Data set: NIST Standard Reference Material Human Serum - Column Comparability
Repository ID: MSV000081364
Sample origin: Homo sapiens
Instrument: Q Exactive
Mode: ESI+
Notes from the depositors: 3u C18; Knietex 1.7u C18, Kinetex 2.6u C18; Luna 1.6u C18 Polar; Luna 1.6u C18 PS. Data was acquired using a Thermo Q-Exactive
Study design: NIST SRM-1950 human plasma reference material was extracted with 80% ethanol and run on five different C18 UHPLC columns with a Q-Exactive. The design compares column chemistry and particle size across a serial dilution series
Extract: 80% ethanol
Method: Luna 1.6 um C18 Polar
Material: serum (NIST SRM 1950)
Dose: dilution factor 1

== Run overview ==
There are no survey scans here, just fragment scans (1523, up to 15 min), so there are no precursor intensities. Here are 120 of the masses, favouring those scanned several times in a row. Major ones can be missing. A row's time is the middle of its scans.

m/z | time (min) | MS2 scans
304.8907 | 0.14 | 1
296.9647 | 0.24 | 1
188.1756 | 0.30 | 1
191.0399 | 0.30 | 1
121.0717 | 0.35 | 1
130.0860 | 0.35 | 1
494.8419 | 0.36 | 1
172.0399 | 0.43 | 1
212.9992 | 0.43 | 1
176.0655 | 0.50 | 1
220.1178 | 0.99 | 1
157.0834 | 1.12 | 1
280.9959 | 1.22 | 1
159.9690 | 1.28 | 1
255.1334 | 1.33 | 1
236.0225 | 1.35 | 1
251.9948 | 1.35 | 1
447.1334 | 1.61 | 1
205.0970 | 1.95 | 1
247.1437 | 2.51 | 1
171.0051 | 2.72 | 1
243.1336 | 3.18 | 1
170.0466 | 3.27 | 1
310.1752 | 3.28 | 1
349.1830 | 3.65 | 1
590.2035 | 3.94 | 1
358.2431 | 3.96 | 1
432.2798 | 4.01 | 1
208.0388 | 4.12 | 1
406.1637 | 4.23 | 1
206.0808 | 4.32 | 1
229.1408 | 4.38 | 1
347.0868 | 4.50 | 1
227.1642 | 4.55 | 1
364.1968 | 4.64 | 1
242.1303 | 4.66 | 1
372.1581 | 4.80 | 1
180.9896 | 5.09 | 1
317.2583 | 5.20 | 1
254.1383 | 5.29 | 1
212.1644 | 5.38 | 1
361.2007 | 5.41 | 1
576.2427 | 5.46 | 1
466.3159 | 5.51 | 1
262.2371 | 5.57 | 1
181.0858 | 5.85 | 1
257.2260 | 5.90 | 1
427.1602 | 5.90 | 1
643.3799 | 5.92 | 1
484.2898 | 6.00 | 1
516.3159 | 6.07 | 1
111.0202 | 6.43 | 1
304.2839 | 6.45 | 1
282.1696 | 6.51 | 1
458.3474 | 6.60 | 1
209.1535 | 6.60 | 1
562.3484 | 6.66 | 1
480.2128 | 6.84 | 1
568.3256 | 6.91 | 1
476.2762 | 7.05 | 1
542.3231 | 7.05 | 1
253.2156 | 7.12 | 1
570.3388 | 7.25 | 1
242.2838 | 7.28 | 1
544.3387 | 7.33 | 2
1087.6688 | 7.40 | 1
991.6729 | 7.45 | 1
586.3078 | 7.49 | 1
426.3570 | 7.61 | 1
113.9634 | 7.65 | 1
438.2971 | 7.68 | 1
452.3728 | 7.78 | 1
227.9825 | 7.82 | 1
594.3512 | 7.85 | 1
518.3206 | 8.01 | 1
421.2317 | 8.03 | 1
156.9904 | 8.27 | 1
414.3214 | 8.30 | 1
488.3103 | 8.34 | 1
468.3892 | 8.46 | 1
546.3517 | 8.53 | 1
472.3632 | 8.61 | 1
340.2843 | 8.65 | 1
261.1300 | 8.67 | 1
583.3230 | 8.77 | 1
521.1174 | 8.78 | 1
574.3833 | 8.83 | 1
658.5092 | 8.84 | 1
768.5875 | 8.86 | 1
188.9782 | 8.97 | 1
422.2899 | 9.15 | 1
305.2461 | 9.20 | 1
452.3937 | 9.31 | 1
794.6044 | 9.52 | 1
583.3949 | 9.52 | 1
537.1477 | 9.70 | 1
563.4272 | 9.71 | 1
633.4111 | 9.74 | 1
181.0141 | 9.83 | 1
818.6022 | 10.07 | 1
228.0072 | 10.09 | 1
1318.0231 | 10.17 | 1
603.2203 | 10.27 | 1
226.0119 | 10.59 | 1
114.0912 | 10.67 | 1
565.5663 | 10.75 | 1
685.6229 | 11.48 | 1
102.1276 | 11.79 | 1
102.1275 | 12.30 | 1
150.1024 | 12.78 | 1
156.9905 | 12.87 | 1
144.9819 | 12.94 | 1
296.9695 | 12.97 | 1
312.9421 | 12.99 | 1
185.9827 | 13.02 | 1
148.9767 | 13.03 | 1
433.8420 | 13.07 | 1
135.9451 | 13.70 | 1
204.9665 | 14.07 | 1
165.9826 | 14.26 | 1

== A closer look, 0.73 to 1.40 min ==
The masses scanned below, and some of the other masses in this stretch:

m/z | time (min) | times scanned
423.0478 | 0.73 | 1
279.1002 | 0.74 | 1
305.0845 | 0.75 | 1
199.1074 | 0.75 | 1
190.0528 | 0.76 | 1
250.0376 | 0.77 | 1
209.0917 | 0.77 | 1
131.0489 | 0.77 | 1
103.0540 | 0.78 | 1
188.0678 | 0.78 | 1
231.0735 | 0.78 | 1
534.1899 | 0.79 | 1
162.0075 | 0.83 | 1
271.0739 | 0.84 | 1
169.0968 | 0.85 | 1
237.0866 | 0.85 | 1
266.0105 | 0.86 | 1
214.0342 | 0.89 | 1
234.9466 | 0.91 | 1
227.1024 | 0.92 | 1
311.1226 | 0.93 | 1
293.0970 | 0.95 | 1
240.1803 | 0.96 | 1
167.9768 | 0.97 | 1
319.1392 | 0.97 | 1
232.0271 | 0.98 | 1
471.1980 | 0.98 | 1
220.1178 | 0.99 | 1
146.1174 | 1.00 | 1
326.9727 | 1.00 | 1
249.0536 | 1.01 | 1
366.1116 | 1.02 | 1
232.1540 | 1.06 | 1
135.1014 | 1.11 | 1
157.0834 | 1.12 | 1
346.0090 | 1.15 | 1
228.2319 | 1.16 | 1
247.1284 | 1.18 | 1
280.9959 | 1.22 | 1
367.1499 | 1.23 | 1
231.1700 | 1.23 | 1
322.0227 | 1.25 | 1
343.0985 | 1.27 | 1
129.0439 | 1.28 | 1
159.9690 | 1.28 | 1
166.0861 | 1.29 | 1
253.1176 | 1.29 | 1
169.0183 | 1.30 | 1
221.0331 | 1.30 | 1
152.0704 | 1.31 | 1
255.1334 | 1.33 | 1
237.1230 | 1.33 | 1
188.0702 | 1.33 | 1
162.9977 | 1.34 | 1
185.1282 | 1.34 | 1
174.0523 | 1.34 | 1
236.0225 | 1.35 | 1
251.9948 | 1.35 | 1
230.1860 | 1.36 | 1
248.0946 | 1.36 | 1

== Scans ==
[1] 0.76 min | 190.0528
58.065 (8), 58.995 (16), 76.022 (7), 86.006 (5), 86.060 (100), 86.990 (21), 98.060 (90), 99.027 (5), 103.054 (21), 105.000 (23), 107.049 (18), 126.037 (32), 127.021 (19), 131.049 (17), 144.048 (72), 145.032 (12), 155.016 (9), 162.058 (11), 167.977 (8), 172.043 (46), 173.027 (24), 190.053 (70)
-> Tentatively 4-[[(1R)-1-carboxy-2-sulfanylethyl]amino]butanoic acid, O=C(O)CCCNC(CS)C(=O)O (C7H13NO4S, [M+H-H2O]+). Likely class: Carboxylic acids and derivatives.
Structure candidates, most likely first:
- 0.55 4-[[(1R)-1-carboxy-2-sulfanylethyl]amino]butanoic acid, O=C(O)CCCNC(CS)C(=O)O as [M+H-H2O]+
- 0.05 2-propanoyl-1,3-thiazolidine-4-carboxylic acid, CCC(=O)C1NC(C(=O)O)CS1 as [M+H]+
- 0.40 not listed
Fragment ions:
- 190.053: precursor
- 173.027: C7H9O3S+ loss of NH3
- 172.043: C7H10NO2S+ loss of H2O
- 162.058: C6H12NO2S+ loss of CO
- 155.016: C7H7O2S+ loss of H2O + NH3
- 145.032: C6H9O2S+ loss of CH3NO
- 144.048: C6H10NOS+ loss of CH2O2
- 127.021: C6H7OS+ loss of CH5NO2
- 126.037: C6H8NS+ loss of CH2O2 + H2O
- 107.049: C7H7O+
- 105.000: C3H5O2S+ loss of C4H7NO
- 99.027: C5H7S+ loss of C2H5NO3
- 98.060: C5H8NO+ loss of C2H4O2S
- 86.990: C3H3OS+
- 86.060: C4H8NO+
- 86.006: C3H4NS+
- 76.022: C2H6NS+
- 58.995: C2H3S+
- 58.065: C3H8N+

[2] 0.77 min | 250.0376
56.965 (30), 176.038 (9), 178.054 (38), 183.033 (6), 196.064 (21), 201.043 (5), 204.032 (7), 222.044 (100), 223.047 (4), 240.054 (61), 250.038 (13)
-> Likely calcium adduct ion: CaC10H12NO4+.

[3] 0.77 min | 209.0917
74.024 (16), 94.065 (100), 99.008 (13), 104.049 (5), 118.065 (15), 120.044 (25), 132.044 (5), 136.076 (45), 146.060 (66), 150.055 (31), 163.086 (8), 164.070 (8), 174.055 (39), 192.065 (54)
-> Level 2: Kynurenine | C10H12N2O3 | [M+H]+ | Nc1ccccc1C(=O)CC(N)C(=O)O.
Fragment ions:
- 192.065: C10H10NO3+ loss of NH3
- 174.055: C10H8NO2+ loss of H2O + NH3
- 164.070: C9H10NO2+ loss of CH3NO
- 163.086: C9H11N2O+ loss of CH2O2
- 150.055: C8H8NO2+ loss of C2H5NO
- 146.060: C9H8NO+ loss of CH5NO2
- 136.076: C8H10NO+ loss of C2H3NO2
- 132.044: C8H6NO+ loss of C2H7NO2
- 120.044: C7H6NO+ loss of C3H7NO2
- 118.065: C8H8N+ loss of C2H5NO3
- 104.049: C7H6N+
- 99.008: C4H3O3+
- 94.065: C6H8N+
- 74.024: C2H4NO2+

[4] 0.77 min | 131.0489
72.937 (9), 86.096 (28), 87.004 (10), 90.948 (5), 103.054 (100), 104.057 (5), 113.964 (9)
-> Losses from the precursor: CO to 103.054. By mass alone: 103.054 C8H7+.

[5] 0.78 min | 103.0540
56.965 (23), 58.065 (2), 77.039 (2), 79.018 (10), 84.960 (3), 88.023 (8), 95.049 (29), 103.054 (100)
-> Ion formula C8H7+; adduct and structure open. Possibly formed in the source.

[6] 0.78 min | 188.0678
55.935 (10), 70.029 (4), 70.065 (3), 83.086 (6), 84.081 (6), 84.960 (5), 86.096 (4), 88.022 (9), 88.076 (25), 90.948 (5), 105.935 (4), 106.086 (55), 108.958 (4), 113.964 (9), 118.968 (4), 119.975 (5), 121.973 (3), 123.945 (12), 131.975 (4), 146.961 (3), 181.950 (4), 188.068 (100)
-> Ion formula C9H11NNaO2+; adduct and structure open. Another ion of the same compound would help confirm this.

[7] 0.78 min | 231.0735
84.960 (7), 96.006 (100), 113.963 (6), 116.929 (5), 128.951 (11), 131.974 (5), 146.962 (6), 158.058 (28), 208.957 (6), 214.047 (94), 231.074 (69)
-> Comes out with scan 3, and the two masses fit one molecule, C10H12N2O3, as [M+H]+ there and [M+Na]+ here. [M+Na]+ of C10H12N2O3, probably Kynurenine, Nc1ccccc1C(=O)CC(N)C(=O)O. Likely class: Organooxygen compounds.
Structure candidates for C10H12N2O3 [M+Na]+, most likely first:
- 0.87 Kynurenine, Nc1ccccc1C(=O)CC(N)C(=O)O
- 0.13 not listed
Fragment ions:
- 231.074: precursor
- 214.047: C10H9NNaO3+ loss of NH3
- 158.058: C8H9NNaO+ loss of C2H3NO2
- 96.006: C2H3NNaO2+

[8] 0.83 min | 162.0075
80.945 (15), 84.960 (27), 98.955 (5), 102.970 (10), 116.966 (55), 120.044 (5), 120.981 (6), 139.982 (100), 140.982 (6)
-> Likely inorganic or metal-containing ion.

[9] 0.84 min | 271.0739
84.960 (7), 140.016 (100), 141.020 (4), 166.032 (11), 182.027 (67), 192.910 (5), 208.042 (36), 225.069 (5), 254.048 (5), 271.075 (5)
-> [M+H]+ of C11H14N2O4S, probably 3-(Cystein-S-yl)paracetamol, CC(=O)Nc1ccc(O)c(SCC(N)C(=O)O)c1. Likely class: Carboxylic acids and derivatives.
Structure candidates for C11H14N2O4S [M+H]+, most likely first:
- 0.76 3-(Cystein-S-yl)paracetamol, CC(=O)Nc1ccc(O)c(SCC(N)C(=O)O)c1
- 0.24 not listed
Fragment ions:
- 271.075: precursor
- 254.048: C11H12NO4S+ loss of NH3
- 225.069: C10H13N2O2S+ loss of CH2O2
- 208.042: C10H10NO2S+ loss of CH5NO2
- 182.027: C8H8NO2S+ loss of C3H7NO2
- 166.032: C8H8NOS+
- 140.016: C6H6NOS+

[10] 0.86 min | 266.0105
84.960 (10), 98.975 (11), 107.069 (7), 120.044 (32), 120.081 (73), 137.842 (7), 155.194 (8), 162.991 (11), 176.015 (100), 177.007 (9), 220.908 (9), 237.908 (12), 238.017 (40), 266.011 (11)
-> Likely iron adduct ion: FeC10H12NO4+. This scan alone may not settle the call.

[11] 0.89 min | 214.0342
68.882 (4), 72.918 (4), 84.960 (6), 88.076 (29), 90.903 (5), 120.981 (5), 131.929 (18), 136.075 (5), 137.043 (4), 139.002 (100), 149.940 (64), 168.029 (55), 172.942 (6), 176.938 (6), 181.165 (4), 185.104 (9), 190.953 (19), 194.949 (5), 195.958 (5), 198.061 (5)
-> Tentatively 5-((carboxymethyl)-carbamoyl)furan-2-carboxylic acid, O=C(O)CNC(=O)c1ccc(C(=O)O)o1 (C8H7NO6, [M+H]+).
Structure candidates for C8H7NO6 [M+H]+, most likely first:
- 0.65 5-((carboxymethyl)-carbamoyl)furan-2-carboxylic acid, O=C(O)CNC(=O)c1ccc(C(=O)O)o1
- 0.35 not listed
Fragment ions:
- 168.029: C7H6NO4+ loss of CH2O2

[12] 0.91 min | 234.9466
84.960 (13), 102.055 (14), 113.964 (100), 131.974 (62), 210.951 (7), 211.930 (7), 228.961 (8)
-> Likely inorganic or metal-containing ion.

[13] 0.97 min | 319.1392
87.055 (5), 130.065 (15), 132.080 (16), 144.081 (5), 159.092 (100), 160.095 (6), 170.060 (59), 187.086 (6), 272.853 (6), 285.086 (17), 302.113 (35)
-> Likely Trp-Asn, NC(=O)CC(NC(=O)C(N)Cc1c[nH]c2ccccc12)C(=O)O or a close isomer (C15H18N4O4, [M+H]+). Likely class: Carboxylic acids and derivatives.
Fragment ions:
- 302.113: C15H16N3O4+ loss of NH3
- 187.086: C11H11N2O+
- 170.060: C11H8NO+
- 159.092: C10H11N2+
- 144.081: C10H10N+
- 132.080: C9H10N+
- 130.065: C9H8N+
- 87.055: C3H7N2O+

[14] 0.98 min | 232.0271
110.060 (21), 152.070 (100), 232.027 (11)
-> Tentatively Paracetamol sulfate, CC(=O)Nc1ccc(OS(=O)(=O)O)cc1 (C8H9NO5S, [M+H]+). Likely class: Organic sulfuric acids and derivatives.
Structure candidates for C8H9NO5S [M+H]+, most likely first:
- 0.59 Paracetamol sulfate, CC(=O)Nc1ccc(OS(=O)(=O)O)cc1
- 0.41 not listed
Fragment ions:
- 232.027: precursor
- 152.070: C8H10NO2+ loss of SO3
- 110.060: C6H8NO+

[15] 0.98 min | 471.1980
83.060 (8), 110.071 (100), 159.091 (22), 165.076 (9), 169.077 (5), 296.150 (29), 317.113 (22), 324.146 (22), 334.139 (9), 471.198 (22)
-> Likely NC(Cc1cnc[nH]1)C(=O)NC(Cc1c[nH]c2ccccc12)C(=O)NC(CCC(=O)O)C(=O)O or a close isomer (C22H26N6O6, [M+H]+). Likely class: Polypeptides.
Fragment ions:
- 471.198: precursor
- 334.139: C16H20N3O5+
- 324.146: C17H18N5O2+
- 317.113: C16H17N2O5+
- 169.077: C11H9N2+
- 159.091: C10H11N2+
- 110.071: C5H8N3+
- 83.060: C4H7N2+

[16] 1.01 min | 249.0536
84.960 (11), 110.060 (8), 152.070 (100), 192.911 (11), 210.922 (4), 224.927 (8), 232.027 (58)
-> Appears at about the same time as scan 14, and the two masses fit one molecule, C8H9NO5S, as [M+H]+ there and [M+NH4]+ here. [M+NH4]+ of C8H9NO5S: Paracetamol sulfate, CC(=O)Nc1ccc(OS(=O)(=O)O)cc1, or an isomer much like it. Likely class: Organic sulfuric acids and derivatives.
Structure candidates for C8H9NO5S [M+NH4]+, most likely first:
- 0.47 Paracetamol sulfate, CC(=O)Nc1ccc(OS(=O)(=O)O)cc1
- 0.53 not listed
Fragment ions:
- 232.027: C8H10NO5S+ loss of NH3
- 152.070: C8H10NO2+ loss of H3NO3S
- 110.060: C6H8NO+

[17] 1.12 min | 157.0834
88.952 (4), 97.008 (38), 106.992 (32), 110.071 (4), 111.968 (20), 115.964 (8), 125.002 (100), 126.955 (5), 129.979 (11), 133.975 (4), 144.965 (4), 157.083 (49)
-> Ion formula C6H14NaO3+; adduct and structure open. Another ion of the same compound would help confirm this. Some main peaks are unassigned, so the spectrum may be mixed.

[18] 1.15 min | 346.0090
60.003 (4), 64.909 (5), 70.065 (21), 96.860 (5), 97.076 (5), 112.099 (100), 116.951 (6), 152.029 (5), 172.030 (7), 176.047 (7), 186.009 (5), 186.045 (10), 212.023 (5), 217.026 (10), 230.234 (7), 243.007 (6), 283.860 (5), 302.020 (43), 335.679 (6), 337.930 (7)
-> Losses from the precursor: CO2 to 302.020. By mass alone: 97.076 C5H9N2+, 70.065 C4H8N+. Commonly read as 70.065 (proline immonium), though other structures fit.

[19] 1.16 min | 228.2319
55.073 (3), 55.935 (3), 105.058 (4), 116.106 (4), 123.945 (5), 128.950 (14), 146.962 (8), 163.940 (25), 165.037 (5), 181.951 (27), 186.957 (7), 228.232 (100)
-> Likely inorganic or metal-containing ion.

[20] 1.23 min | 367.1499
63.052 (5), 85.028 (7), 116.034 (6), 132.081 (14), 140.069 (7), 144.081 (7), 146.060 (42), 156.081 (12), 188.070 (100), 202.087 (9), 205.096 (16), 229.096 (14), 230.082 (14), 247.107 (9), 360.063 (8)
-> C17H23N2O7+; most likely C17H22N2O7 as [M+H]+. No structure assigned.
Structure candidates for C17H22N2O7 [M+H]+, most likely first:
- 0.11 Tryptophan 2-C-mannoside, NC(Cc1c(C2OC(CO)C(O)C(O)C2O)[nH]c2ccccc12)C(=O)O
- 0.06 1-beta-D-Glucopyranosyl-L-tryptophan, NC(Cc1cn(C2OC(CO)C(O)C(O)C2O)c2ccccc12)C(=O)O
- 0.83 not listed
Fragment ions:
- 247.107: C13H15N2O3+
- 229.096: C13H13N2O2+
- 205.096: C11H13N2O2+
- 202.087: C12H12NO2+
- 188.070: C11H10NO2+
- 156.081: C11H10N+
- 146.060: C9H8NO+
- 144.081: C10H10N+
- 132.081: C9H10N+
- 116.034: C4H6NO3+
- 85.028: C4H5O2+

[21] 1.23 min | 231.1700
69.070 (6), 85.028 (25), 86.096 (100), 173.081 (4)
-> C11H23N2O3+; most likely C11H22N2O3 as [M+H]+. No structure assigned. Likely class: Carboxylic acids and derivatives.
Structure candidates for C11H22N2O3 [M+H]+, most likely first:
- 0.11 H-Ile-Val-OH, CCC(C)C(N)C(=O)NC(C(=O)O)C(C)C
- 0.05 Leucylvaline, CC(C)CC(N)C(=O)NC(C(=O)O)C(C)C
- 0.84 not listed
Fragment ions:
- 86.096: C5H12N+
- 85.028: C4H5O2+
- 69.070: C5H9+

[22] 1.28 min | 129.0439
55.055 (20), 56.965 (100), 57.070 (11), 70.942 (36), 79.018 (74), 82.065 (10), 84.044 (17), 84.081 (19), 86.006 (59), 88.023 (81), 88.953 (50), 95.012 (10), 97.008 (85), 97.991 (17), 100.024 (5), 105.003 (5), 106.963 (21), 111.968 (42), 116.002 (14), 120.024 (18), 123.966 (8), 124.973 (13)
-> By mass alone: 84.044 C4H6NO+, 55.055 C4H7+. Commonly read as 84.044 (glutamate or glutamine fragment), though other structures fit.

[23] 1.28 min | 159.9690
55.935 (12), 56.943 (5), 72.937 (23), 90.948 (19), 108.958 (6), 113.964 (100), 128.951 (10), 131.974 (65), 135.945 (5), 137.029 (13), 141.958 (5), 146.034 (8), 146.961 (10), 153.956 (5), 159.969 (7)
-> Likely inorganic or metal-containing ion.

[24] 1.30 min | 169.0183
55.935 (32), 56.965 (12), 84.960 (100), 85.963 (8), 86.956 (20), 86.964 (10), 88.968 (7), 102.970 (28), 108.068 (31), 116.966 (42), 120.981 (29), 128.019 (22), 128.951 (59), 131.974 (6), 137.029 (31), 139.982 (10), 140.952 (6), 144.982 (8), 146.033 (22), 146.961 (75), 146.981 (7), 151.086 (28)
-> Likely inorganic or metal-containing ion.

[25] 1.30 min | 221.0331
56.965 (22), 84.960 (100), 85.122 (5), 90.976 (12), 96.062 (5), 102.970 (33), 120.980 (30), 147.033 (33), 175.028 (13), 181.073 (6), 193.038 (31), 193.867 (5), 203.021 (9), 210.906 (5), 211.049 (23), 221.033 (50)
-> Likely calcium adduct ion: CaC6H13O6+.

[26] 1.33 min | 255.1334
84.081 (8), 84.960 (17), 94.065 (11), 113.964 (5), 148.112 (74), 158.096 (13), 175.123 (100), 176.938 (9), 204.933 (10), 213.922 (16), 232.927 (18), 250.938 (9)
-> [M+H]+ of C12H18N2O4, probably pyrraline, NC(CCCCn1c(C=O)ccc1CO)C(=O)O. Likely class: Carboxylic acids and derivatives.
Structure candidates for C12H18N2O4 [M+H]+, most likely first:
- 0.81 pyrraline, NC(CCCCn1c(C=O)ccc1CO)C(=O)O
- 0.19 not listed
Fragment ions:
- 175.123: C11H15N2+ loss of CH4O4
- 158.096: C11H12N+
- 148.112: C10H14N+
- 94.065: C6H8N+
- 84.081: C5H10N+

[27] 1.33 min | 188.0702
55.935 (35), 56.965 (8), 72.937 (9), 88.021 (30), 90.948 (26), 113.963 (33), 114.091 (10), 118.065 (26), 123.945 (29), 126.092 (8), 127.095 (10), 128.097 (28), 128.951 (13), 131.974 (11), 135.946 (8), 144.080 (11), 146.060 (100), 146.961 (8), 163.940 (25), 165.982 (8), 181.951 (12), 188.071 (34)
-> Ion formula C11H10NO2+; adduct and structure open. Some main peaks are unassigned, so the spectrum may be mixed.

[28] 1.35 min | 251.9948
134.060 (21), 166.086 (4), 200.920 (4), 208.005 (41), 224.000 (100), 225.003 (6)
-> Losses from the precursor: CO to 224.000, CO2 to 208.005.

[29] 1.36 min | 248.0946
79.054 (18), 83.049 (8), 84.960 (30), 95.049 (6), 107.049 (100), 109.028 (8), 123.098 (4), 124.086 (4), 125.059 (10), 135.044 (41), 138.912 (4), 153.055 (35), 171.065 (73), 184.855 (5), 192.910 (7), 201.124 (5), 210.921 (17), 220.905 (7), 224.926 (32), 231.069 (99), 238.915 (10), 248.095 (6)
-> Tentative composition C10H18NO4S+.
Fragment ions:
- 248.095: precursor
- 231.069: C10H15O4S+ loss of NH3
- 171.065: C8H11O4+ loss of C2H7NS
- 153.055: C8H9O3+
- 135.044: C8H7O2+
- 125.059: C7H9O2+
- 109.028: C6H5O2+
- 107.049: C7H7O+
- 95.049: C6H7O+
- 83.049: C5H7O+
- 79.054: C6H7+

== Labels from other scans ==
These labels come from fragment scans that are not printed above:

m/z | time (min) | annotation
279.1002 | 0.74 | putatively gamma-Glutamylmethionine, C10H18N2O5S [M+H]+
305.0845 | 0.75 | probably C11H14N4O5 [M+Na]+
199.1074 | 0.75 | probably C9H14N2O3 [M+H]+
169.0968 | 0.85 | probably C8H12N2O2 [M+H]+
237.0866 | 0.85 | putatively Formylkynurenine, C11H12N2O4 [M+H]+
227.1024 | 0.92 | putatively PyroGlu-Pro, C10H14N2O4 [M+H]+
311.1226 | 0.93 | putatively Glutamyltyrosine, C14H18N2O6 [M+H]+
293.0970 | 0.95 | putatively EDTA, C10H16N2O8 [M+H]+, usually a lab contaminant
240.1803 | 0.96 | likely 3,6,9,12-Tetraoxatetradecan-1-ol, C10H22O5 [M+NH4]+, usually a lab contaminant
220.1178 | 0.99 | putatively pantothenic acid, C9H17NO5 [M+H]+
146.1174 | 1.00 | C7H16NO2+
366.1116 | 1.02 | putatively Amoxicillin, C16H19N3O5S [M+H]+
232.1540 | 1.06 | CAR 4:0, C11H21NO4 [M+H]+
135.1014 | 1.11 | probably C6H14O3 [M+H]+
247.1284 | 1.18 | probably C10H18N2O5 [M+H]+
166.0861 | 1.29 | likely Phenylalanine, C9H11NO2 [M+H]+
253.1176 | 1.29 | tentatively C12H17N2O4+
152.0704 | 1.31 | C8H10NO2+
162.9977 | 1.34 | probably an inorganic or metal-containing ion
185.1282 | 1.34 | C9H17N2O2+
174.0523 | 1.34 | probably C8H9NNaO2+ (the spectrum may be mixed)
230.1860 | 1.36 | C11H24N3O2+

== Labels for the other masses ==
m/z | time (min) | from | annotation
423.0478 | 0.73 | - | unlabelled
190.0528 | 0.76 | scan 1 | tentatively 4-[[(1R)-1-carboxy-2-sulfanylethyl]amino]butanoic acid, C7H13NO4S [M+H-H2O]+
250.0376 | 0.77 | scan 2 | probably a calcium adduct ion
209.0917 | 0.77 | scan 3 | putatively Kynurenine, C10H12N2O3 [M+H]+
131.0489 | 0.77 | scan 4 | unlabelled
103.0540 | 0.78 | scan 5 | probably C8H7+
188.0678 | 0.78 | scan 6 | probably C9H11NNaO2+
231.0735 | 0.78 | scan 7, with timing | probably [M+Na]+ of the molecule that gives 209.0917 (putatively Kynurenine)
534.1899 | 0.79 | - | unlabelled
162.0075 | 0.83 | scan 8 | probably an inorganic or metal-containing ion
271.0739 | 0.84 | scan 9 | likely 3-(Cystein-S-yl)paracetamol, C11H14N2O4S [M+H]+
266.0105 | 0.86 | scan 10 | probably an iron adduct ion
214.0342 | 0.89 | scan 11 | tentatively 5-((carboxymethyl)-carbamoyl)furan-2-carboxylic acid, C8H7NO6 [M+H]+
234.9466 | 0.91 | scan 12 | probably an inorganic or metal-containing ion
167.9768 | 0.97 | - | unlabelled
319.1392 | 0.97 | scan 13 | likely Trp-Asn or an isomer, C15H18N4O4 [M+H]+
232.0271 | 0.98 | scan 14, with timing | probably [M+H]+ of the molecule that gives 249.0536 (Paracetamol sulfate or an isomer)
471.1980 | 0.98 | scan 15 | likely NC(Cc1cnc[nH]1)C(=O)NC(Cc1c[nH]c2ccccc12)C(=O)NC(CCC(=O)O)C(=O)O or an isomer, C22H26N6O6 [M+H]+
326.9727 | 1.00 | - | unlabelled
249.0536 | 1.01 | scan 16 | Paracetamol sulfate or an isomer, C8H9NO5S [M+NH4]+
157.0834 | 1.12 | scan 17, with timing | probably [M+Na]+ of the molecule that gives 135.1014 (C6H14O3)
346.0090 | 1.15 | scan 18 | unlabelled
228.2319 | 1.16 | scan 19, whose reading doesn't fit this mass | unlabelled
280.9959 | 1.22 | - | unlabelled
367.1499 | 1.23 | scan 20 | probably C17H22N2O7 [M+H]+
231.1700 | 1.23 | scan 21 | probably C11H22N2O3 [M+H]+
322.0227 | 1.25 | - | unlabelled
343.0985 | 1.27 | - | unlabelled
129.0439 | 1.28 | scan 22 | unlabelled
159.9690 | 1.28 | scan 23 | probably an inorganic or metal-containing ion
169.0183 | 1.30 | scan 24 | probably an inorganic or metal-containing ion
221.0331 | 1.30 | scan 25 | probably a calcium adduct ion
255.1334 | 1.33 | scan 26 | likely pyrraline, C12H18N2O4 [M+H]+
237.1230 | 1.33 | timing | probably [M+H-H2O]+ of the molecule that gives 255.1334 (likely pyrraline)
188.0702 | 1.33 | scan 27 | probably C11H10NO2+ (the spectrum may be mixed)
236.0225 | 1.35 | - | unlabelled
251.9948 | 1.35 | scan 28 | unlabelled
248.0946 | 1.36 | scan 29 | tentatively C10H18NO4S+

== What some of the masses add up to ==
- At 0.77 min, 2 masses probably come from one molecule, putatively Kynurenine (C10H12N2O3): 209.0917 [M+H]+ and 231.0735 [M+Na]+.
- At 1.01 min, 2 masses probably come from one molecule, Paracetamol sulfate or an isomer (C8H9NO5S): 249.0536 [M+NH4]+ and 232.0271 [M+H]+.
- At 1.11 min, 2 masses probably come from one molecule, C6H14O3: 135.1014 [M+H]+ and 157.0834 [M+Na]+.
- At 1.33 min, 2 masses probably come from one molecule, likely pyrraline (C12H18N2O4): 255.1334 [M+H]+ and 237.1230 [M+H-H2O]+.